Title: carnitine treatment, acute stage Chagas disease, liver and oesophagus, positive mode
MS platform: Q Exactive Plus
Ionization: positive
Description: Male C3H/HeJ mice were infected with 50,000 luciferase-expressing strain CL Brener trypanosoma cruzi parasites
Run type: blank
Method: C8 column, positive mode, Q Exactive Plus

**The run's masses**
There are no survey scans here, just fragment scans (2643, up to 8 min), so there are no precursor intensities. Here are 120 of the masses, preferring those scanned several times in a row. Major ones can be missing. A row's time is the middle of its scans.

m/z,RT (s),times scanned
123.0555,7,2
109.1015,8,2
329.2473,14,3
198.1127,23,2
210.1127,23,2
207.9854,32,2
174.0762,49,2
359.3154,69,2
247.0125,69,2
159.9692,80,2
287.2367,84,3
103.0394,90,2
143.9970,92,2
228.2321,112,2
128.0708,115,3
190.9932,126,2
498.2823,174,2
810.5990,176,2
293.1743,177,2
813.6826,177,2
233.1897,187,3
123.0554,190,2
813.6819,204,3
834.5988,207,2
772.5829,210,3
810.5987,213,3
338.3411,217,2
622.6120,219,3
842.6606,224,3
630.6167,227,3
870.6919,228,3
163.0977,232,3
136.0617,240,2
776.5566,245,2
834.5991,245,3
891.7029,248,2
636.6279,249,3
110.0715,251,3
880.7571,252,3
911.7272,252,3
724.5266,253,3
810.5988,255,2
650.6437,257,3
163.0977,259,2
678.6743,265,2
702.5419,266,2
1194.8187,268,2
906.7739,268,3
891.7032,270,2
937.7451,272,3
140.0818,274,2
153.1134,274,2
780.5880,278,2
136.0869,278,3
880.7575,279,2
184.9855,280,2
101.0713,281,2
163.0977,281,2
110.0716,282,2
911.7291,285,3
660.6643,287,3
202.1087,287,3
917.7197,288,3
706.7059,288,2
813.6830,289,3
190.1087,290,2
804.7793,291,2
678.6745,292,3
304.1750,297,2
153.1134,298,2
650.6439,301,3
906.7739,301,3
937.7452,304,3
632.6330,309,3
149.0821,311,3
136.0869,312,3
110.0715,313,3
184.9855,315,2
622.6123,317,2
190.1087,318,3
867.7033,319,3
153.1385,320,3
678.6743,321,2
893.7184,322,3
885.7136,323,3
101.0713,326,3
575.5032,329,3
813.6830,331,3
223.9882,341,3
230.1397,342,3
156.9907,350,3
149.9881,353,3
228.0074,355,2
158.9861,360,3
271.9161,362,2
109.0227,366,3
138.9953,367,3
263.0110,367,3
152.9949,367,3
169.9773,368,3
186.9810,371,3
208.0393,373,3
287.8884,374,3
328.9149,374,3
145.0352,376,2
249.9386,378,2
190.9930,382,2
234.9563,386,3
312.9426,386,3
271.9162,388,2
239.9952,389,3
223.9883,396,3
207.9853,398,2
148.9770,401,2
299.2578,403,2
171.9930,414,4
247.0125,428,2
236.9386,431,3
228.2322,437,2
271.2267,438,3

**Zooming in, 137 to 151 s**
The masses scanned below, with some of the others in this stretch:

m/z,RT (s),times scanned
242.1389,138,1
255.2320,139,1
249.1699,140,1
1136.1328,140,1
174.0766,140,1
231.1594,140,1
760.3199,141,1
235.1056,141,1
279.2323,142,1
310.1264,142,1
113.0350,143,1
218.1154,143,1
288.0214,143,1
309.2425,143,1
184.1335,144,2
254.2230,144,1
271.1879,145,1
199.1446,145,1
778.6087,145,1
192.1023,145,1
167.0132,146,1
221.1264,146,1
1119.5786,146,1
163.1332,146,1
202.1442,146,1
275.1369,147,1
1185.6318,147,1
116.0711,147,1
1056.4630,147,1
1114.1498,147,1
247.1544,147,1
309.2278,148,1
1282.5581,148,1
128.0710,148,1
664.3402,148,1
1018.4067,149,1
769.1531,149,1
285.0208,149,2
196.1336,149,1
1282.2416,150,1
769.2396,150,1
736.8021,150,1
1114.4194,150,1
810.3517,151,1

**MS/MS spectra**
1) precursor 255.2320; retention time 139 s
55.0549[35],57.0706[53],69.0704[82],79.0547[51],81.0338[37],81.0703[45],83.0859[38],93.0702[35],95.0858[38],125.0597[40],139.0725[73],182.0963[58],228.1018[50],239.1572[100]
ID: The ion is C16H31O2+.
Annotated peaks: 95.0858 = C7H11+ (loss of C9H20O2); 93.0702 = C7H9+; 83.0859 = C6H11+ (loss of C10H20O2); 81.0703 = C6H9+ (loss of C10H22O2); 81.0338 = C5H5O+; 79.0547 = C6H7+; 69.0704 = C5H9+ (loss of C11H22O2); 57.0706 = C4H9+ (loss of C12H22O2); 55.0549 = C4H7+

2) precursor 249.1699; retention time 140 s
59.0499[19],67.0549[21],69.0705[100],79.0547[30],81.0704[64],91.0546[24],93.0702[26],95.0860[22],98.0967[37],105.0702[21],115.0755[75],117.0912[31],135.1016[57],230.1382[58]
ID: Tentative composition C12H25O5+.
Annotated peaks: 135.1016 = C6H15O3+ (loss of C6H10O2); 117.0912 = C6H13O2+ (loss of C6H12O3); 115.0755 = C6H11O2+ (loss of C6H14O3); 105.0702 = C8H9+; 95.0860 = C7H11+; 93.0702 = C7H9+; 91.0546 = C7H7+; 81.0704 = C6H9+; 79.0547 = C6H7+; 69.0705 = C5H9+ (loss of C7H16O5); 67.0549 = C5H7+; 59.0499 = C3H7O+ (loss of C9H18O4)

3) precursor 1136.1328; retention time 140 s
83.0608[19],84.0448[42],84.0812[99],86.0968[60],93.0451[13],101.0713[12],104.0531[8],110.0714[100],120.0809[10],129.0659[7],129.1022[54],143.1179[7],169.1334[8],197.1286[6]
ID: Low-mass fragments fit 143.1179 C7H15N2O+, 129.1022 C6H13N2O+, 129.0659 C5H9N2O2+, 120.0809 C8H10N+, 110.0714 C5H8N3+, 101.0713 C4H9N2O+, 93.0451 C5H5N2+, 86.0968 C5H12N+, 84.0812 C5H10N+, 84.0448 C4H6NO+, 83.0608 C4H7N2+. Often a marker: 110.0714 (histidine immonium), 86.0968 (leucine or isoleucine immonium), 84.0812 (lysine or pipecolate immonium); isomers are possible.

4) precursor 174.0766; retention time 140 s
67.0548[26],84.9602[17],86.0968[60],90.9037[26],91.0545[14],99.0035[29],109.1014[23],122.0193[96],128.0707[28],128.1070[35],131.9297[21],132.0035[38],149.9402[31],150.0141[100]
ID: C7H12NO4+; most likely C7H11NO4 as [M+H]+. No structure assigned. Some main peaks are unassigned, so the spectrum may be mixed.

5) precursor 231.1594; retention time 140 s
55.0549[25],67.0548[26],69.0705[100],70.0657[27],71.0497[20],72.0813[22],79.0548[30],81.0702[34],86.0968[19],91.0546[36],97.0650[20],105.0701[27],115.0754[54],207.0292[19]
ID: Low-mass fragments fit 115.0754 C6H11O2+, 97.0650 C6H9O+, 86.0968 C5H12N+, 81.0702 C6H9+, 72.0813 C4H10N+, 71.0497 C4H7O+, 70.0657 C4H8N+, 69.0705 C5H9+, 67.0548 C5H7+, 55.0549 C4H7+. Often a marker: 86.0968 (leucine or isoleucine immonium), 70.0657 (proline immonium); isomers are possible.

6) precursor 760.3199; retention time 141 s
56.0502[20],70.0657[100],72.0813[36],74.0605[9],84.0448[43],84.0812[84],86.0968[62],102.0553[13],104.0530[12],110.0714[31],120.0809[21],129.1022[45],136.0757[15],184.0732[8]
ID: Low-mass fragments fit 136.0757 C8H10NO+, 129.1022 C6H13N2O+, 120.0809 C8H10N+, 110.0714 C5H8N3+, 102.0553 C4H8NO2+, 86.0968 C5H12N+, 84.0812 C5H10N+, 84.0448 C4H6NO+, 74.0605 C3H8NO+, 72.0813 C4H10N+, 70.0657 C4H8N+, 56.0502 C3H6N+. Often a marker: 136.0757 (tyrosine immonium), 120.0809 (phenylalanine immonium), 110.0714 (histidine immonium); isomers are possible.

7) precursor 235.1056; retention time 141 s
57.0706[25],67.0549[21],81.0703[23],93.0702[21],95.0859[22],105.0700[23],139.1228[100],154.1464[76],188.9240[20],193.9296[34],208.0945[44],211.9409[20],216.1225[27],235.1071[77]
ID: Mass differences fit HCN to 208.0945. Low-mass fragments fit 139.1228 C8H15N2+, 105.0700 C8H9+, 95.0859 C7H11+, 93.0702 C7H9+, 81.0703 C6H9+, 67.0549 C5H7+, 57.0706 C4H9+.

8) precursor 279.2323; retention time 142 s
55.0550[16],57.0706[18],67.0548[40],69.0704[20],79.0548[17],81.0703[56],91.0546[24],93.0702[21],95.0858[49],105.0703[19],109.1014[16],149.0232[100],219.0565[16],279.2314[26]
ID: The ion is C18H31O2+. Class: Fatty Acyls.
Annotated peaks: 279.2314 = C18H31O2+ precursor; 109.1014 = C8H13+ (loss of C10H18O2); 105.0703 = C8H9+ (loss of C10H22O2); 95.0858 = C7H11+ (loss of C11H20O2); 93.0702 = C7H9+ (loss of C11H22O2); 91.0546 = C7H7+ (loss of C11H24O2); 81.0703 = C6H9+ (loss of C12H22O2); 79.0548 = C6H7+; 69.0704 = C5H9+; 67.0548 = C5H7+; 57.0706 = C4H9+; 55.0550 = C4H7+

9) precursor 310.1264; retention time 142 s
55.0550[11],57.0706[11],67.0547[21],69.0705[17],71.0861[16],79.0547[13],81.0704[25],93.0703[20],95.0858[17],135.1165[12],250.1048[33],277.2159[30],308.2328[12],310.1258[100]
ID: Tentative composition C13H21NNaO6+. This ion alone may not settle the call.
Annotated peaks: 310.1258 = C13H21NNaO6+ precursor; 250.1048 = C11H17NNaO4+ (loss of C2H4O2); 135.1165 = C10H15+ (loss of C3H6NNaO6); 95.0858 = C7H11+; 93.0703 = C7H9+; 81.0704 = C6H9+; 79.0547 = C6H7+; 71.0861 = C5H11+; 69.0705 = C5H9+; 67.0547 = C5H7+; 57.0706 = C4H9+; 55.0550 = C4H7+

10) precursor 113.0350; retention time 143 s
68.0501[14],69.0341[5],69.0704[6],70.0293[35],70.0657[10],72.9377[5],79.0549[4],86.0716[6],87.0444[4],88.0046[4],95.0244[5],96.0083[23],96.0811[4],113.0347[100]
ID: [M+H]+ of C4H4N2O2; best candidate, uncertain: Uracil, O=c1cc[nH]c(=O)[nH]1. Class: Diazines.
Annotated peaks: 113.0347 = C4H5N2O2+ precursor; 96.0083 = C4H2NO2+ (loss of NH3); 95.0244 = C4H3N2O+ (loss of H2O); 70.0293 = C3H4NO+ (loss of HNCO)
Possible structures for C4H4N2O2 [M+H]+ (probability): 0.56 Uracil, O=c1cc[nH]c(=O)[nH]1; 0.44 something else

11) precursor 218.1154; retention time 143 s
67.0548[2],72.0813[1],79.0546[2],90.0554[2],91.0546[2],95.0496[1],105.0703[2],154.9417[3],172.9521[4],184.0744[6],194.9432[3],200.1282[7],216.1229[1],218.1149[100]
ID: Low-mass fragments fit 105.0703 C8H9+, 95.0496 C6H7O+, 91.0546 C7H7+, 90.0554 C3H8NO2+, 79.0546 C6H7+, 72.0813 C4H10N+, 67.0548 C5H7+. Often a marker: 91.0546 (benzyl or tropylium); isomers are possible.

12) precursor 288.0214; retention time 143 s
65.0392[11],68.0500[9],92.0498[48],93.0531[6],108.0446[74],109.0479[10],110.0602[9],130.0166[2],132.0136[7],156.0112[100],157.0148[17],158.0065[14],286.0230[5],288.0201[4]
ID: [M+H]+ of C10H10ClN3O3S; best candidate, uncertain: Cc1onc(NS(=O)(=O)c2ccc(N)cc2)c1Cl. This scan alone may not settle the call.
Annotated peaks: 288.0201 = C10H11ClN3O3S+ precursor; 156.0112 = C6H6NO2S+ (loss of C4H5ClN2O); 110.0602 = C6H8NO+ (loss of C4H3ClN2O2S); 108.0446 = C6H6NO+ (loss of C4H5ClN2O2S); 92.0498 = C6H6N+ (loss of C4H5ClN2O3S); 68.0500 = C4H6N+; 65.0392 = C5H5+
Possible structures for C10H10ClN3O3S [M+H]+ (probability): 0.51 Cc1onc(NS(=O)(=O)c2ccc(N)cc2)c1Cl; 0.49 something else

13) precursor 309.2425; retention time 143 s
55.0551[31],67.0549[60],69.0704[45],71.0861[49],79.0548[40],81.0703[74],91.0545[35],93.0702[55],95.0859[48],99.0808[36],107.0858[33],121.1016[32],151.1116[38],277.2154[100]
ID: The ion is C19H33O3+. Class: Fatty Acyls.
Annotated peaks: 151.1116 = C10H15O+ (loss of C9H18O2); 121.1016 = C9H13+ (loss of C10H20O3); 107.0858 = C8H11+; 99.0808 = C6H11O+; 95.0859 = C7H11+; 93.0702 = C7H9+; 91.0545 = C7H7+; 81.0703 = C6H9+; 79.0548 = C6H7+; 71.0861 = C5H11+; 69.0704 = C5H9+; 67.0549 = C5H7+; 55.0551 = C4H7+

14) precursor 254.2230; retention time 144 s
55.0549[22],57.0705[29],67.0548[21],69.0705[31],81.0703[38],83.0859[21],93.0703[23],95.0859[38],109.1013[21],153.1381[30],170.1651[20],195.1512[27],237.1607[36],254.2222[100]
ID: Mass differences fit C3H9N to 195.1512. Low-mass fragments fit 170.1651 C9H20N3+, 109.1013 C8H13+, 95.0859 C7H11+, 93.0703 C7H9+, 83.0859 C6H11+, 81.0703 C6H9+, 69.0705 C5H9+, 67.0548 C5H7+, 57.0705 C4H9+, 55.0549 C4H7+.

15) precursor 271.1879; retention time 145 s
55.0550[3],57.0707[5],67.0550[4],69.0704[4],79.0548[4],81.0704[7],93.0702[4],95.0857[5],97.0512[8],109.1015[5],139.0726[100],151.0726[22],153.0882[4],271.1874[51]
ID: Low-mass fragments fit 97.0512 C3H5N4+.

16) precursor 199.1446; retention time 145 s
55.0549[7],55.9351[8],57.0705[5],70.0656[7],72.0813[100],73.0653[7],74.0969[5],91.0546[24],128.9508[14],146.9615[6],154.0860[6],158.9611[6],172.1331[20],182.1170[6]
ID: C10H19N2O2+; most likely C10H18N2O2 as [M+H]+. No structure assigned.
Annotated peaks: 182.1170 = C10H16NO2+ (loss of NH3); 172.1331 = C9H18NO2+ (loss of HCN); 154.0860 = C8H12NO2+ (loss of C2H7N); 91.0546 = C7H7+; 74.0969 = C4H12N+ (loss of C6H7NO2); 73.0653 = C4H9O+ (loss of C6H10N2O); 72.0813 = C4H10N+ (loss of C6H9NO2); 70.0656 = C4H8N+ (loss of C6H11NO2); 57.0705 = C4H9+ (loss of C6H10N2O2); 55.0549 = C4H7+ (loss of C6H12N2O2)

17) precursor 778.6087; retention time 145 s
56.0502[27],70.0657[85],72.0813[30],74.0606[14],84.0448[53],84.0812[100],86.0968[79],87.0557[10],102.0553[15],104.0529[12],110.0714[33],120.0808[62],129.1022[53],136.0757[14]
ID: Low-mass fragments fit 136.0757 C8H10NO+, 129.1022 C6H13N2O+, 120.0808 C8H10N+, 110.0714 C5H8N3+, 102.0553 C4H8NO2+, 87.0557 C3H7N2O+, 86.0968 C5H12N+, 84.0812 C5H10N+, 84.0448 C4H6NO+, 74.0606 C3H8NO+, 72.0813 C4H10N+, 70.0657 C4H8N+, 56.0502 C3H6N+. Often a marker: 120.0808 (phenylalanine immonium), 110.0714 (histidine immonium), 86.0968 (leucine or isoleucine immonium); isomers are possible.

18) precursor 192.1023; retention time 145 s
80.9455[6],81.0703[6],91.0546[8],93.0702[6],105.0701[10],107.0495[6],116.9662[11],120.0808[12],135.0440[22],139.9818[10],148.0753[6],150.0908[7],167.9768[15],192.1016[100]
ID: Tentative composition C11H14NO2+. This ion alone may not settle the call.
Annotated peaks: 192.1016 = C11H14NO2+ precursor; 150.0908 = C9H12NO+ (loss of C2H2O); 148.0753 = C9H10NO+ (loss of C2H4O); 135.0440 = C8H7O2+ (loss of C3H7N); 120.0808 = C8H10N+ (loss of C3H4O2); 107.0495 = C7H7O+ (loss of C4H7NO); 105.0701 = C8H9+ (loss of C3H5NO2); 93.0702 = C7H9+ (loss of C4H5NO2); 91.0546 = C7H7+ (loss of C4H7NO2); 81.0703 = C6H9+ (loss of C5H5NO2)

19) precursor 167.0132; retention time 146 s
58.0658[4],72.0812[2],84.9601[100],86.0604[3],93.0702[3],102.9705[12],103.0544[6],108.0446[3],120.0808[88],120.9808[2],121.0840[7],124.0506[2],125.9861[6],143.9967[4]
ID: Probably not a sample metabolite as such: calcium adduct ion, CaC5H7N2O2+. This scan alone may not settle the call.

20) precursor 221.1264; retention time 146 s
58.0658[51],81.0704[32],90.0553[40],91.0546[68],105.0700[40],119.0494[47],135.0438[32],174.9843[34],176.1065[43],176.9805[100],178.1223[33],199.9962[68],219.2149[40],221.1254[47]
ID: Appears at about the same time as scan 16, and together they fit one molecule, C10H18N2O2, as [M+H]+ there and [M+Na]+ here. The ion is then C10H18N2NaO2+.
Annotated peaks: 221.1254 = C10H18N2NaO2+ precursor; 119.0494 = C8H7O+; 105.0700 = C8H9+; 91.0546 = C7H7+; 90.0553 = C3H8NO2+ (loss of C7H10NNa); 81.0704 = C6H9+ (loss of C4H9N2NaO2); 58.0658 = C3H8N+ (loss of C7H10NNaO2)

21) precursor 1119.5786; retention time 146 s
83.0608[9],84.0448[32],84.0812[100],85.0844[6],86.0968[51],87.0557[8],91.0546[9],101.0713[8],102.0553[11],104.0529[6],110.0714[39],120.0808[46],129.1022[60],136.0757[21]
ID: Low-mass fragments fit 136.0757 C8H10NO+, 129.1022 C6H13N2O+, 120.0808 C8H10N+, 110.0714 C5H8N3+, 102.0553 C4H8NO2+, 101.0713 C4H9N2O+, 91.0546 C7H7+, 87.0557 C3H7N2O+, 86.0968 C5H12N+, 84.0812 C5H10N+, 84.0448 C4H6NO+, 83.0608 C4H7N2+. Often a marker: 136.0757 (tyrosine immonium), 120.0808 (phenylalanine immonium), 110.0714 (histidine immonium); isomers are possible.

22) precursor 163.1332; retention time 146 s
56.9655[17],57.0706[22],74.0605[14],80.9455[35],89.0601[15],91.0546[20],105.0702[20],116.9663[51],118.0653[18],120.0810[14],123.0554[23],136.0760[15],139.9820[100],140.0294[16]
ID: Low-mass fragments fit 89.0601 C4H9O2+, 57.0706 C4H9+. Often a marker: 89.0601 (polyethylene glycol unit); isomers are possible.

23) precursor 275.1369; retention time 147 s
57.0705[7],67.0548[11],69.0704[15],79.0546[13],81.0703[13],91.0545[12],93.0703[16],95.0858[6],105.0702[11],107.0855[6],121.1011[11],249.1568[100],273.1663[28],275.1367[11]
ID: Low-mass fragments fit 121.1011 C9H13+, 107.0855 C8H11+, 105.0702 C8H9+, 95.0858 C7H11+, 93.0703 C7H9+, 91.0545 C7H7+, 81.0703 C6H9+, 79.0546 C6H7+, 69.0704 C5H9+, 67.0548 C5H7+, 57.0705 C4H9+.

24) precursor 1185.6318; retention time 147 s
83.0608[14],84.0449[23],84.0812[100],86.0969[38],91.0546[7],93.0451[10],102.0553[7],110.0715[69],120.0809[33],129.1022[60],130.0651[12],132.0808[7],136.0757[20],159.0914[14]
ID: Low-mass fragments fit 159.0914 C10H11N2+, 136.0757 C8H10NO+, 132.0808 C9H10N+, 130.0651 C9H8N+, 129.1022 C6H13N2O+, 120.0809 C8H10N+, 110.0715 C5H8N3+, 102.0553 C4H8NO2+, 93.0451 C5H5N2+, 91.0546 C7H7+, 86.0969 C5H12N+, 84.0812 C5H10N+, 84.0449 C4H6NO+, 83.0608 C4H7N2+. Often a marker: 136.0757 (tyrosine immonium), 120.0809 (phenylalanine immonium), 110.0715 (histidine immonium); isomers are possible.

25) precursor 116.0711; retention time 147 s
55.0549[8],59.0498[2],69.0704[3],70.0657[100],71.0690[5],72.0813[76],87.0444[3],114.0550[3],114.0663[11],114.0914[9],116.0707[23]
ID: [M+H]+ of C5H9NO2; best candidate, uncertain: Proline, O=C(O)C1CCCN1. Class: Carboxylic acids and derivatives.
Annotated peaks: 116.0707 = C5H10NO2+ precursor; 72.0813 = C4H10N+ (loss of CO2); 70.0657 = C4H8N+ (loss of CH2O2); 55.0549 = C4H7+ (loss of CH3NO2)
Possible structures for C5H9NO2 [M+H]+ (probability): 0.68 Proline, O=C(O)C1CCCN1; 0.04 2-imino-3-methylbutanoic acid, CC(C)C(=N)C(=O)O; 0.03 2-(prop-1-enylamino)acetic acid, CC=CNCC(=O)O; 0.25 something else

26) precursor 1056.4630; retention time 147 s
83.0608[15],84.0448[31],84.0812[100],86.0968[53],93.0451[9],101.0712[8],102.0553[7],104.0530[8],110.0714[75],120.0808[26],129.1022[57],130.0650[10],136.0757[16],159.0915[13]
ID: Low-mass fragments fit 159.0915 C10H11N2+, 136.0757 C8H10NO+, 130.0650 C9H8N+, 129.1022 C6H13N2O+, 120.0808 C8H10N+, 110.0714 C5H8N3+, 102.0553 C4H8NO2+, 101.0712 C4H9N2O+, 93.0451 C5H5N2+, 86.0968 C5H12N+, 84.0812 C5H10N+, 84.0448 C4H6NO+, 83.0608 C4H7N2+. Often a marker: 136.0757 (tyrosine immonium), 120.0808 (phenylalanine immonium), 110.0714 (histidine immonium); isomers are possible.

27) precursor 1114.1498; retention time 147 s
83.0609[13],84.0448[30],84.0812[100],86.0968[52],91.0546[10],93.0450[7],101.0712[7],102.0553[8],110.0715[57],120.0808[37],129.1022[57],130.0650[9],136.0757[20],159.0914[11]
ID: Low-mass fragments fit 159.0914 C10H11N2+, 136.0757 C8H10NO+, 130.0650 C9H8N+, 129.1022 C6H13N2O+, 120.0808 C8H10N+, 110.0715 C5H8N3+, 102.0553 C4H8NO2+, 101.0712 C4H9N2O+, 93.0450 C5H5N2+, 91.0546 C7H7+, 86.0968 C5H12N+, 84.0812 C5H10N+, 84.0448 C4H6NO+, 83.0609 C4H7N2+. Often a marker: 136.0757 (tyrosine immonium), 120.0808 (phenylalanine immonium), 110.0715 (histidine immonium); isomers are possible.

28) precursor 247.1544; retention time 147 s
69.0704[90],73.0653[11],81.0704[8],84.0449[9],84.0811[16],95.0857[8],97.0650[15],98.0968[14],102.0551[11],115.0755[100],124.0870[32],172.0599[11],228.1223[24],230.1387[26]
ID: Low-mass fragments fit 124.0870 C6H10N3+, 115.0755 C6H11O2+, 98.0968 C6H12N+, 97.0650 C6H9O+, 95.0857 C7H11+, 84.0811 C5H10N+, 84.0449 C4H6NO+, 81.0704 C6H9+, 73.0653 C4H9O+, 69.0704 C5H9+. Often a marker: 84.0811 (lysine or pipecolate immonium); isomers are possible.

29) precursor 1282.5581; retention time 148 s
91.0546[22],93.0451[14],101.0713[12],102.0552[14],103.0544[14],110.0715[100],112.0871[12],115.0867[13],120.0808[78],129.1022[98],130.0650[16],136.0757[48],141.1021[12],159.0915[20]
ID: Low-mass fragments fit 159.0915 C10H11N2+, 136.0757 C8H10NO+, 130.0650 C9H8N+, 129.1022 C6H13N2O+, 120.0808 C8H10N+, 115.0867 C5H11N2O+, 112.0871 C5H10N3+, 110.0715 C5H8N3+, 103.0544 C8H7+, 102.0552 C4H8NO2+, 101.0713 C4H9N2O+, 93.0451 C5H5N2+, 91.0546 C7H7+. Often a marker: 159.0915 (tryptophan immonium), 136.0757 (tyrosine immonium), 130.0650 (indole methylene); isomers are possible.

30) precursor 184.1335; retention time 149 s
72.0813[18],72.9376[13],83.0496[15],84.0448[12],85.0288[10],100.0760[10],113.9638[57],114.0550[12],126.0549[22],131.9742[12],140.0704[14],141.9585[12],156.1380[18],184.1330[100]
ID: The ion is C10H18NO2+.
Annotated peaks: 184.1330 = C10H18NO2+ precursor; 156.1380 = C9H18NO+ (loss of CO); 140.0704 = C7H10NO2+ (loss of C3H8); 126.0549 = C6H8NO2+ (loss of C4H10); 114.0550 = C5H8NO2+ (loss of C5H10); 100.0760 = C5H10NO+ (loss of C5H8O); 85.0288 = C4H5O2+ (loss of C6H13N); 84.0448 = C4H6NO+ (loss of C6H12O); 83.0496 = C5H7O+ (loss of C5H11NO); 72.0813 = C4H10N+ (loss of C6H8O2)

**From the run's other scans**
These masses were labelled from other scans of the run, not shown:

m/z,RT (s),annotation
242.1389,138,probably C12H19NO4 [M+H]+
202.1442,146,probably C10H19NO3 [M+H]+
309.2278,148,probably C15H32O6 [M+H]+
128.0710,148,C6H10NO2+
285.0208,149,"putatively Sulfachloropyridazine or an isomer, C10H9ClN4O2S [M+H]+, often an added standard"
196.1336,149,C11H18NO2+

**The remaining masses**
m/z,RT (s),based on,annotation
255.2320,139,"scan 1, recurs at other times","C16H31O2+ (perhaps background, or a peak's tail)"
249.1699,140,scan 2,tentatively C12H25O5+
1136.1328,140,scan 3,unknown
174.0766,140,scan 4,probably C7H11NO4 [M+H]+ (the spectrum may be mixed)
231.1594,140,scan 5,unknown
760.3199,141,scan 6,unknown
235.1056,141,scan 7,unknown
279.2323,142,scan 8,C18H31O2+
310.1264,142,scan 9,tentatively C13H21NNaO6+
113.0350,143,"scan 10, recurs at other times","tentatively Uracil, C4H4N2O2 [M+H]+ (perhaps background, or a peak's tail)"
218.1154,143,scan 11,unknown
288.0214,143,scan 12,"tentatively Cc1onc(NS(=O)(=O)c2ccc(N)cc2)c1Cl, C10H10ClN3O3S [M+H]+, often an added standard"
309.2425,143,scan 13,C19H33O3+
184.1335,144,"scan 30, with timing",probably [M+H-H2O]+ of the molecule that gives 202.1442 (C10H19NO3)
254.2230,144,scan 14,unknown
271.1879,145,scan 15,unknown
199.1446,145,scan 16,probably C10H18N2O2 [M+H]+
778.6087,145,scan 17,unknown
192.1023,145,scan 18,tentatively C11H14NO2+
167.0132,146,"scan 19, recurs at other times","probably a calcium adduct ion (perhaps background, or a peak's tail)"
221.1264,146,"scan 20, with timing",probably [M+Na]+ of the molecule that gives 199.1446 (C10H18N2O2)
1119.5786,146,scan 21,unknown
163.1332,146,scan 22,unknown
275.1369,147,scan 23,unknown
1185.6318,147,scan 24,unknown
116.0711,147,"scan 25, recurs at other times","tentatively Proline, C5H9NO2 [M+H]+ (perhaps background, or a peak's tail)"
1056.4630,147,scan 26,unknown
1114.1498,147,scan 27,unknown
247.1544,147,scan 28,unknown
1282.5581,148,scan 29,unknown
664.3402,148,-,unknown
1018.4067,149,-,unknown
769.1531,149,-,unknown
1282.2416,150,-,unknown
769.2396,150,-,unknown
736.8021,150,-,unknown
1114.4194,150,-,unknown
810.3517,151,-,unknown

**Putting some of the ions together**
- At 145 s, 2 masses probably come from one molecule, C10H18N2O2: 199.1446 [M+H]+ and 221.1264 [M+Na]+.
- At 146 s, 2 masses probably come from one molecule, C10H19NO3: 202.1442 [M+H]+ and 184.1335 [M+H-H2O]+.